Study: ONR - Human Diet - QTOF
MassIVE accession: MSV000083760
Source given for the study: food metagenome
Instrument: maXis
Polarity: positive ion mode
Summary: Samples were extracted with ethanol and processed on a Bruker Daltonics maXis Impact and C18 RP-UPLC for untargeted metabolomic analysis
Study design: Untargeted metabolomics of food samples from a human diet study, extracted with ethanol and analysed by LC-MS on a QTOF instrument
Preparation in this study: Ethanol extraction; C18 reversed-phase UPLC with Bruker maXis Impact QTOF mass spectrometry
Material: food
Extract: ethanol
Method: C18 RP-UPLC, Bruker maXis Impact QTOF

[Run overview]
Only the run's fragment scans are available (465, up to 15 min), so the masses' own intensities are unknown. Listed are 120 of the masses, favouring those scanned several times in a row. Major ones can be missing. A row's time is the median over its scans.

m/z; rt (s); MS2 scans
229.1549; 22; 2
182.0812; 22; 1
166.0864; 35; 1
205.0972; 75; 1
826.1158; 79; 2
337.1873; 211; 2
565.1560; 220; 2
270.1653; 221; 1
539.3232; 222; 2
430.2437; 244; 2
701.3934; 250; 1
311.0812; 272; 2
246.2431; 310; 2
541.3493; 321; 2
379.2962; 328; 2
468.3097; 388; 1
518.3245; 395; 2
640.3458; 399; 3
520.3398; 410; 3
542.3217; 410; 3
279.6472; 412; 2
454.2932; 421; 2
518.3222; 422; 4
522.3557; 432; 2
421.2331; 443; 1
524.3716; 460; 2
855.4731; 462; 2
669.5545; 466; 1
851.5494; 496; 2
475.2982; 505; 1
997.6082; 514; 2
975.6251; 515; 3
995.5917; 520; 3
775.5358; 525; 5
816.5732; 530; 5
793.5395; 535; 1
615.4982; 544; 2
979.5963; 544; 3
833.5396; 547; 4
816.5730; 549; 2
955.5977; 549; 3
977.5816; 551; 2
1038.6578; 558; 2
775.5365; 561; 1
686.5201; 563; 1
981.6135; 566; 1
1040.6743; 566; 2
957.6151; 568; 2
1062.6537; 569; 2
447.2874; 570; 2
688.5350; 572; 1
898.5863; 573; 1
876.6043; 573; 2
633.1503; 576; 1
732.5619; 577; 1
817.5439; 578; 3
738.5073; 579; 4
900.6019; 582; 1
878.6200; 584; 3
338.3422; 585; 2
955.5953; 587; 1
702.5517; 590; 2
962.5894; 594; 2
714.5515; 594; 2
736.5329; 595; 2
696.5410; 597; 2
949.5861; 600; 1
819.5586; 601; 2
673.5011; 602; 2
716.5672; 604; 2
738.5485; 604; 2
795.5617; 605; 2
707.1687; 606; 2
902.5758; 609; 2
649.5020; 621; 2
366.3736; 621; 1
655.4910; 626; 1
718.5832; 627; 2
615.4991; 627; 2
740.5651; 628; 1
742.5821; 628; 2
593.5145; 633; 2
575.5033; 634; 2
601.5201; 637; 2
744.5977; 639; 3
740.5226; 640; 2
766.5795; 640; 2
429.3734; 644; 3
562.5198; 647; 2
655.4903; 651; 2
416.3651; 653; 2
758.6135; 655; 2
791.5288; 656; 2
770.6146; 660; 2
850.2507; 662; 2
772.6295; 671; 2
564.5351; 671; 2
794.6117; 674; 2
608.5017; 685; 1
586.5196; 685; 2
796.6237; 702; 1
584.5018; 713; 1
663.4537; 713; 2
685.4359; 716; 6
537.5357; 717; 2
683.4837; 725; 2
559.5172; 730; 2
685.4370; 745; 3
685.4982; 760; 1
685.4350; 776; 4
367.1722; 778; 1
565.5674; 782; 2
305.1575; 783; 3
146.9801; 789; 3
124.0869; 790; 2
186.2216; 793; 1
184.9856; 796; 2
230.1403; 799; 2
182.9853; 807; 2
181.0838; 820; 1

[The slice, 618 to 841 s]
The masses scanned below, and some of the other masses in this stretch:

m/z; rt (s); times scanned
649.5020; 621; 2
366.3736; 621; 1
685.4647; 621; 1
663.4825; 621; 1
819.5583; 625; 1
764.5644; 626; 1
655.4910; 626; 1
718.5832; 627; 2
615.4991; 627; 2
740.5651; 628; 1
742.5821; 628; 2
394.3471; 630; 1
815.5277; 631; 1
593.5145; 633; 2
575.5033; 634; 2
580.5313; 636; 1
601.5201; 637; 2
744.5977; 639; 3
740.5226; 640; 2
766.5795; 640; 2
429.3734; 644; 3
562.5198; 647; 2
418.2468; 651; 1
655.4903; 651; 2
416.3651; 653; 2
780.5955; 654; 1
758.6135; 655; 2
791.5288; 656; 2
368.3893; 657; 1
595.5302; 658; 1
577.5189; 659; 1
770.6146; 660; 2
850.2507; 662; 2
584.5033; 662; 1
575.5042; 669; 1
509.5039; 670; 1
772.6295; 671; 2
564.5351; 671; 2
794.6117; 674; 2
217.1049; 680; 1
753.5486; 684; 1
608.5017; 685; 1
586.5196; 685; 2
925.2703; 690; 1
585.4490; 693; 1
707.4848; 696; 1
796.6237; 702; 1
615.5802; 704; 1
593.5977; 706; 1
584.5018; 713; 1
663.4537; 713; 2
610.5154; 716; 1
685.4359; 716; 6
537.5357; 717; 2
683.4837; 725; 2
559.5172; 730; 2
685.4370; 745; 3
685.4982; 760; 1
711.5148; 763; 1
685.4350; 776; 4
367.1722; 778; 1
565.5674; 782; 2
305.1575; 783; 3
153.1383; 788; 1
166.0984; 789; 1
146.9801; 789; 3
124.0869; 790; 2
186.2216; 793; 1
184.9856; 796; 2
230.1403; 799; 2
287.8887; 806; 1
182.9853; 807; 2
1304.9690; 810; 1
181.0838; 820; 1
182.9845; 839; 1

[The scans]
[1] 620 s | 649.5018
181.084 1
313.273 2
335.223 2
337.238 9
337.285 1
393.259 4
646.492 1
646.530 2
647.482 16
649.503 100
Best ion formula, uncertain: C37H70NaO7+. A better scan would help confirm this.

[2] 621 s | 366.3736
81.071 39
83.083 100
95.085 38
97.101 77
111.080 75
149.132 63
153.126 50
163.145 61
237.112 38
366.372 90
Ion C24H48NO+, likely [M+H]+ of C24H47NO; structure open.

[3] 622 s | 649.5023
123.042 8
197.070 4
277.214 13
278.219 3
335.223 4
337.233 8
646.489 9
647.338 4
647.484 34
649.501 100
Best ion formula, uncertain: C37H70NaO7+. A better scan would help confirm this.

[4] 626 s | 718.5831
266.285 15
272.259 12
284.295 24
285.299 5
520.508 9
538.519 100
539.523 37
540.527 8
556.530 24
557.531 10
Probably HexCer 34:0;O3, C40H79NO9, as [M+H]+. (p = 0.77).
Fragment ions:
  m/z 266.285 C18H36N+
  m/z 272.259 C16H34NO2+
  m/z 284.295 C18H38NO+
  m/z 520.508 C34H66NO2+ loss of C6H14O7
  m/z 538.519 C34H68NO3+ loss of C6H12O6
  m/z 556.530 C34H70NO4+ loss of C6H10O5

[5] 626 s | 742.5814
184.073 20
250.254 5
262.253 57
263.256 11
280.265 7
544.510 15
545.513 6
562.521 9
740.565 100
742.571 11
Composition C42H80NO9+; not identified further.

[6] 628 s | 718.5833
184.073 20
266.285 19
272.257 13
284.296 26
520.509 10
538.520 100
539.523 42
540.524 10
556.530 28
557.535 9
Probably HexCer 34:0;O3, C40H79NO9, as [M+H]+. (p = 0.77).
Fragment ions:
  m/z 266.285 C18H36N+
  m/z 520.509 C34H66NO2+ loss of C6H14O7
  m/z 538.520 C34H68NO3+ loss of C6H12O6
  m/z 556.530 C34H70NO4+ loss of C6H10O5

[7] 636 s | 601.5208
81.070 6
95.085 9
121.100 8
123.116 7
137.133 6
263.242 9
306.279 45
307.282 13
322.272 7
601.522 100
Best ion formula, uncertain: C39H69O4+. A better scan would help confirm this.

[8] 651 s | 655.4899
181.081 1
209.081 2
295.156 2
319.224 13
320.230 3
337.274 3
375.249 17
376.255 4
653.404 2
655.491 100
Ion C39H68NaO6+, likely [M+Na]+ of C39H68O6; structure open. (p = 0.75).
Fragment ions:
  m/z 209.081 C11H13O4+
  m/z 319.224 C18H32NaO3+
  m/z 337.274 C21H37O3+
  m/z 375.249 C21H36NaO4+
  m/z 655.491 C39H68NaO6+ (precursor)

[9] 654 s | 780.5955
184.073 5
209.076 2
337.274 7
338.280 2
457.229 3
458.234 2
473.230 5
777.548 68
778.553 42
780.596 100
Best ion formula, uncertain: C43H83NNaO9+. This ion alone may not settle the call.

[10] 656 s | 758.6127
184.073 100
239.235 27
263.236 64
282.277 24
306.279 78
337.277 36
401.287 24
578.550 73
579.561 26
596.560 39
Precursor loses C6H10O5 to 596.560, C6H12O6 to 578.550.

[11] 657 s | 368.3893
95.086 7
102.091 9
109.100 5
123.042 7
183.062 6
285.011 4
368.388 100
Best ion formula, uncertain: C24H50NO+.

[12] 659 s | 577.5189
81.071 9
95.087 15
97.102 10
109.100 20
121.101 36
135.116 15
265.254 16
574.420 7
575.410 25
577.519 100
Composition C37H69O4+; not identified further.

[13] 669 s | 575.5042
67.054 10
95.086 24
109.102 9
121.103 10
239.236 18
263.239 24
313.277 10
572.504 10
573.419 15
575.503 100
Best ion formula, uncertain: C37H67O4+.

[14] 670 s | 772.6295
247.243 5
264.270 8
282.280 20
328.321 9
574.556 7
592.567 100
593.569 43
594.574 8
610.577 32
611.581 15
Ion C44H86NO9+, likely [M+H]+ of C44H85NO9; structure open. (p = 0.99). Likely class: Sphingolipids.
Fragment ions:
  m/z 247.243 C18H31+
  m/z 264.270 C18H34N+
  m/z 282.280 C18H36NO+
  m/z 328.321 C20H42NO2+
  m/z 574.556 C38H72NO2+ loss of C6H14O7
  m/z 592.567 C38H74NO3+ loss of C6H12O6
  m/z 610.577 C38H76NO4+ loss of C6H10O5

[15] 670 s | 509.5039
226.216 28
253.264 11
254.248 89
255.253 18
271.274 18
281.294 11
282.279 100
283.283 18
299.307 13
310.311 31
[M+H]+ of C32H64N2O2; a weak lead is N-[2-(tetradecanoylamino)ethyl]hexadecanamide, CCCCCCCCCCCCCCCC(=O)NCCNC(=O)CCCCCCCCCCCCC or something close to it. (p = 0.50). Likely class: Fatty Acyls.
Fragment ions:
  m/z 226.216 C14H28NO+
  m/z 253.264 C16H33N2+
  m/z 254.248 C16H32NO+
  m/z 271.274 C16H35N2O+
  m/z 281.294 C18H37N2+
  m/z 282.279 C18H36NO+
  m/z 299.307 C18H39N2O+
  m/z 310.311 C20H40NO+ loss of C12H25NO

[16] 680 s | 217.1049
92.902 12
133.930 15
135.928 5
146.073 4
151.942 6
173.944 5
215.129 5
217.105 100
Likely inorganic or metal-containing ion. A better scan would help confirm this. (p = 0.78)

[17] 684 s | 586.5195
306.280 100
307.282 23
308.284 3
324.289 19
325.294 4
Ion C38H68NO3+, likely [M+H]+ of C38H67NO3; structure open. (p = 0.89). Likely class: Fatty Acyls.
Structure candidates for C38H67NO3 [M+H]+, most likely first:
  CCCCCC=CCC=CCCCCCCCC(=O)NCCOC(=O)CCCCCCCC=CCC=CCCCCC (in silico) 0.17
  CCCCCC=CCC=CCCCCCCCC(=O)N(CCO)C(=O)CCCCCCCC=CCC=CCCCCC 0.14
  none of these 0.69
Fragment ions:
  m/z 306.280 C20H36NO+
  m/z 324.289 C20H38NO2+

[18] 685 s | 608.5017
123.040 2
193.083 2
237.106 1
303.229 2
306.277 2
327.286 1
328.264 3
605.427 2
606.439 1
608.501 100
Comes out with scan 17, and the two masses fit one molecule, C38H67NO3, as [M+H]+ there and [M+Na]+ here. So this ion is probably C38H67NNaO3+.

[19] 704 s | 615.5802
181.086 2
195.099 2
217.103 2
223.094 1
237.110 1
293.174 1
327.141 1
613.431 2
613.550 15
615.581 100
Composition C38H76N2NaO2+; not identified further. This ion alone may not settle the call.

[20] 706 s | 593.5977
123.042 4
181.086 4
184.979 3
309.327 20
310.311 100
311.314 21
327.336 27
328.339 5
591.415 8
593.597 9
Best ion formula, uncertain: C38H77N2O2+. The call may need more than this one scan. (p = 0.74).
Structure candidates for C38H76N2O2 [M+H]+, most likely first:
  CCCCCCCCCCCCCCCCCC(=O)NCCNC(=O)CCCCCCCCCCCCCCCCC 0.41
  none of these 0.59
Fragment ions:
  m/z 309.327 C20H41N2+
  m/z 310.311 C20H40NO+
  m/z 327.336 C20H43N2O+
  m/z 593.597 C38H77N2O2+ (precursor)

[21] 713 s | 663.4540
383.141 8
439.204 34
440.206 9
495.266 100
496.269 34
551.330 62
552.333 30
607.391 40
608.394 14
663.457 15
[M+H]+ of Tris(2,4-di-tert-butylphenyl)phosphate (C42H63O4P); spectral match. CC(C)(C)c1ccc(OP(=O)(Oc2ccc(C(C)(C)C)cc2C(C)(C)C)Oc2ccc(C(C)(C)C)cc2C(C)(C)C)c(C(C)(C)C)c1. Compound class: Organic acids and derivatives > Organic phosphoric acids and derivatives.
Fragment ions:
  m/z 383.141 C22H24O4P+
  m/z 439.204 C26H32O4P+
  m/z 495.266 C30H40O4P+ loss of C12H24
  m/z 551.330 C34H48O4P+ loss of C8H16
  m/z 607.391 C38H56O4P+ loss of C4H8
  m/z 663.457 C42H64O4P+ (precursor)

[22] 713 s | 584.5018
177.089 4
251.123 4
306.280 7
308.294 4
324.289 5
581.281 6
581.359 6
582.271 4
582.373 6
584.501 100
Best ion formula, uncertain: C36H67NNaO3+. This ion alone may not settle the call.

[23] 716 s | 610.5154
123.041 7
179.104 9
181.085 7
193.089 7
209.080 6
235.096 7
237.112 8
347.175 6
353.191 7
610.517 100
Best ion formula, uncertain: C38H69NNaO3+. This ion alone may not settle the call.

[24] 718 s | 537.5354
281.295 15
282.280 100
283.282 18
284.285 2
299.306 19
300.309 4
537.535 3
[M+H]+ of C34H68N2O2; a weak lead is N-[2-(hexadecanoylamino)ethyl]hexadecanamide, CCCCCCCCCCCCCCCC(=O)NCCNC(=O)CCCCCCCCCCCCCCC or something close to it. (p = 0.68). Likely class: Fatty Acyls.
Fragment ions:
  m/z 281.295 C18H37N2+
  m/z 282.280 C18H36NO+
  m/z 299.306 C18H39N2O+
  m/z 537.535 C34H69N2O2+ (precursor)

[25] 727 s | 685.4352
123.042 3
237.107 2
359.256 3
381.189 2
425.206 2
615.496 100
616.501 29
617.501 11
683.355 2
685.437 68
This mass peaks at the same time as that of scan 21, and together they fit one molecule, C42H63O4P, as [M+H]+ there and [M+Na]+ here. That would make the ion C42H63NaO4P+.

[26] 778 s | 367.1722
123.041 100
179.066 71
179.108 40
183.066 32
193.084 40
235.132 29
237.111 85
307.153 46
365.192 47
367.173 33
Best ion formula, uncertain: C17H28NaO7+. The call may need more than this one scan.

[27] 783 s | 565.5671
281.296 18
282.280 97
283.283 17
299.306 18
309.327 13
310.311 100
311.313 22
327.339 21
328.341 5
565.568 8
[M+H]+ of C36H72N2O2; a weak lead is N-[2-(hexadecanoylamino)ethyl]octadecanamide, CCCCCCCCCCCCCCCCCC(=O)NCCNC(=O)CCCCCCCCCCCCCCC or something close to it. (p = 0.52). Likely class: Fatty Acyls.
Structure candidates for C36H72N2O2 [M+H]+, most likely first:
  N-[2-(hexadecanoylamino)ethyl]octadecanamide, CCCCCCCCCCCCCCCCCC(=O)NCCNC(=O)CCCCCCCCCCCCCCC 0.43
  none of these 0.57
Fragment ions:
  m/z 281.296 C18H37N2+
  m/z 282.280 C18H36NO+
  m/z 299.306 C18H39N2O+
  m/z 309.327 C20H41N2+
  m/z 310.311 C20H40NO+
  m/z 565.568 C36H73N2O2+ (precursor)

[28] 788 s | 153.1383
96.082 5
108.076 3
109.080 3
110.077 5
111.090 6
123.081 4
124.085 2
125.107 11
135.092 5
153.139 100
Best ion formula, uncertain: C9H17N2+. A better scan would help confirm this.

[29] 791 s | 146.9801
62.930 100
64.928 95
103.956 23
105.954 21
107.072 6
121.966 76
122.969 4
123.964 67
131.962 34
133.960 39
Likely inorganic or metal-containing ion. (p = 0.80)

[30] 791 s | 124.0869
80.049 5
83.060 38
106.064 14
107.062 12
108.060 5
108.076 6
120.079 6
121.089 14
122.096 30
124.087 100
Composition C6H10N3+; not identified further.

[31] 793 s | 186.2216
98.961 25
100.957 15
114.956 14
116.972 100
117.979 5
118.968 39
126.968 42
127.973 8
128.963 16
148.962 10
Best ion formula, uncertain: C12H28N+. The call may need more than this one scan. Much of the strong signal is not assigned to this ion.

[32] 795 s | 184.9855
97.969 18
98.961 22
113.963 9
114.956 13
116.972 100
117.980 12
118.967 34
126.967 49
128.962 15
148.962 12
Likely inorganic or metal-containing ion. (p = 0.80)

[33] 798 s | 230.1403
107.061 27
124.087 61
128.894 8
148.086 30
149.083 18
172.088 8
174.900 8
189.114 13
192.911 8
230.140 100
Best ion formula, uncertain: C12H16N5+. A better scan would help confirm this. (p = 0.88).
Fragment ions:
  m/z 107.061 C6H7N2+ loss of C6H9N3
  m/z 124.087 C6H10N3+ loss of C6H6N2
  m/z 148.086 C8H10N3+ loss of C4H6N2
  m/z 149.083 C7H9N4+ loss of C5H7N
  m/z 189.114 C10H13N4+ loss of C2H3N
  m/z 230.140 C12H16N5+ (precursor)

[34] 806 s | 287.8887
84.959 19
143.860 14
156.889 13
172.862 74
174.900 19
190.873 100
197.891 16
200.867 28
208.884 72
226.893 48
Likely inorganic or metal-containing ion. (p = 0.80)

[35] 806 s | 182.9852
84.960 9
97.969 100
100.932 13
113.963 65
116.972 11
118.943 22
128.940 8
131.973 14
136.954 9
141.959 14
Likely inorganic or metal-containing ion. (p = 0.80)

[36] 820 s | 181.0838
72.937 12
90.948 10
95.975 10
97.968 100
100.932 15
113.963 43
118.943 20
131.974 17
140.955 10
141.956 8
Likely inorganic or metal-containing ion. (p = 0.80)

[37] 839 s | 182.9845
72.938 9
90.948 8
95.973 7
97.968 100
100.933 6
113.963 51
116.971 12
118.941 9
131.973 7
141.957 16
Likely inorganic or metal-containing ion. (p = 0.80)

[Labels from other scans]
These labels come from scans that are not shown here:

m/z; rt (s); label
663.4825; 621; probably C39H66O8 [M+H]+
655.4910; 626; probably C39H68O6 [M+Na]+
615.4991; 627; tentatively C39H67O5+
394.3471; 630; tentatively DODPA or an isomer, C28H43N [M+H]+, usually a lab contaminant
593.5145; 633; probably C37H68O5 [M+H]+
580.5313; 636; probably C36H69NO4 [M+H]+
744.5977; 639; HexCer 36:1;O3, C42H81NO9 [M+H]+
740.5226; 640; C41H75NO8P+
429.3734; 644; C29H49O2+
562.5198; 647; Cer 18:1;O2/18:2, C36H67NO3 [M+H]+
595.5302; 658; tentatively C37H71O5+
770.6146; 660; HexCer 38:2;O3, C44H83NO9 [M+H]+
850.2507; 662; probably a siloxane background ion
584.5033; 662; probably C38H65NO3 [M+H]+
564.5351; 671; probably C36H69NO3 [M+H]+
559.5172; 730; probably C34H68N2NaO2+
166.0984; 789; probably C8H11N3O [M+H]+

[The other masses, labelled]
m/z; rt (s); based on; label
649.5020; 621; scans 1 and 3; tentatively C37H70NaO7+
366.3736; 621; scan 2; probably C24H47NO [M+H]+
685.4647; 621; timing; probably [M+Na]+ of the molecule that gives 663.4825 (C39H66O8)
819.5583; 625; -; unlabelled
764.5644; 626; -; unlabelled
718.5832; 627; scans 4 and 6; likely HexCer 34:0;O3, C40H79NO9 [M+H]+
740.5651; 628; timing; probably [M+Na]+ of the molecule that gives 718.5832 (likely HexCer 34:0;O3)
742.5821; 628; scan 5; probably C42H80NO9+
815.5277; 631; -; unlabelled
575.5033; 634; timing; probably [M+H-H2O]+ of the molecule that gives 593.5145 (C37H68O5)
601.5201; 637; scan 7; tentatively C39H69O4+
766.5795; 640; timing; probably [M+Na]+ of the molecule that gives 744.5977 (HexCer 36:1;O3)
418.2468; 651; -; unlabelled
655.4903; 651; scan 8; probably C39H68O6 [M+Na]+
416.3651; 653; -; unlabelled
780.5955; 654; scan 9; tentatively C43H83NNaO9+
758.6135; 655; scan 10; unlabelled
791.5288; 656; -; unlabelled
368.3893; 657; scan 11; tentatively C24H50NO+
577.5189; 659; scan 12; probably C37H69O4+
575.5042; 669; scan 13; tentatively C37H67O4+
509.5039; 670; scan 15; tentatively N-[2-(tetradecanoylamino)ethyl]hexadecanamide or an isomer, C32H64N2O2 [M+H]+, usually a lab contaminant
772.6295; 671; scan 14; probably C44H85NO9 [M+H]+
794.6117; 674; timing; probably [M+Na]+ of the molecule that gives 772.6295 (C44H85NO9)
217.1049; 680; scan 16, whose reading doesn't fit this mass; unlabelled
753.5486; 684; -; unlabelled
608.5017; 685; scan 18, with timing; probably [M+Na]+ of the molecule that gives 586.5196 (C38H67NO3)
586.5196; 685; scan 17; probably C38H67NO3 [M+H]+
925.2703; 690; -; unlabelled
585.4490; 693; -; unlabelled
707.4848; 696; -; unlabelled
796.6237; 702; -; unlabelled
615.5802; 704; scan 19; probably C38H76N2NaO2+
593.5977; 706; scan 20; tentatively C38H77N2O2+
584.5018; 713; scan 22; tentatively C36H67NNaO3+
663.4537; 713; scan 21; putatively Tris(2,4-di-tert-butylphenyl)phosphate, C42H63O4P [M+H]+, usually a lab contaminant
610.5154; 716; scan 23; tentatively C38H69NNaO3+
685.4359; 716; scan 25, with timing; probably [M+Na]+ of the molecule that gives 663.4537 (putatively Tris(2,4-di-tert-butylphenyl)phosphate), usually a lab contaminant
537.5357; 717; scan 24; tentatively N-[2-(hexadecanoylamino)ethyl]hexadecanamide or an isomer, C34H68N2O2 [M+H]+, usually a lab contaminant
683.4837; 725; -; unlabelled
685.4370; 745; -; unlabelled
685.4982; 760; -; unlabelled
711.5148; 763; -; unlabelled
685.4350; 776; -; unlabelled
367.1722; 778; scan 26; tentatively C17H28NaO7+
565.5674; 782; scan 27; tentatively N-[2-(hexadecanoylamino)ethyl]octadecanamide or an isomer, C36H72N2O2 [M+H]+, usually a lab contaminant
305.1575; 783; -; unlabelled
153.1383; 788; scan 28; tentatively C9H17N2+
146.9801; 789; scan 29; probably an inorganic or metal-containing ion
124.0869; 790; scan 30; probably C6H10N3+
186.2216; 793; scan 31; tentatively C12H28N+ (the spectrum may be mixed)
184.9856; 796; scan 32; probably an inorganic or metal-containing ion
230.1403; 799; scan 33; tentatively C12H16N5+
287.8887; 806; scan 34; probably an inorganic or metal-containing ion
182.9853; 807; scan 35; probably an inorganic or metal-containing ion
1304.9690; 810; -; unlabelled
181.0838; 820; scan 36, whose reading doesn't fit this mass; unlabelled
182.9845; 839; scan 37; probably an inorganic or metal-containing ion

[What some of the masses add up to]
- At 621 s, 2 masses probably come from one molecule, C39H66O8: 663.4825 [M+H]+ and 685.4647 [M+Na]+.
- At 627 s, 2 masses probably come from one molecule, likely HexCer 34:0;O3 (C40H79NO9): 718.5832 [M+H]+ and 740.5651 [M+Na]+.
- At 633 s, 2 masses probably come from one molecule, C37H68O5: 593.5145 [M+H]+ and 575.5033 [M+H-H2O]+.
- At 639 s, 2 masses probably come from one molecule, HexCer 36:1;O3 (C42H81NO9): 744.5977 [M+H]+ and 766.5795 [M+Na]+.
- At 671 s, 2 masses probably come from one molecule, C44H85NO9: 772.6295 [M+H]+ and 794.6117 [M+Na]+.
- At 685 s, 2 masses probably come from one molecule, C38H67NO3: 586.5196 [M+H]+ and 608.5017 [M+Na]+.
- At 713 s, 2 masses probably come from one molecule, putatively Tris(2,4-di-tert-butylphenyl)phosphate (C42H63O4P), usually a lab contaminant: 663.4537 [M+H]+ and 685.4359 [M+Na]+.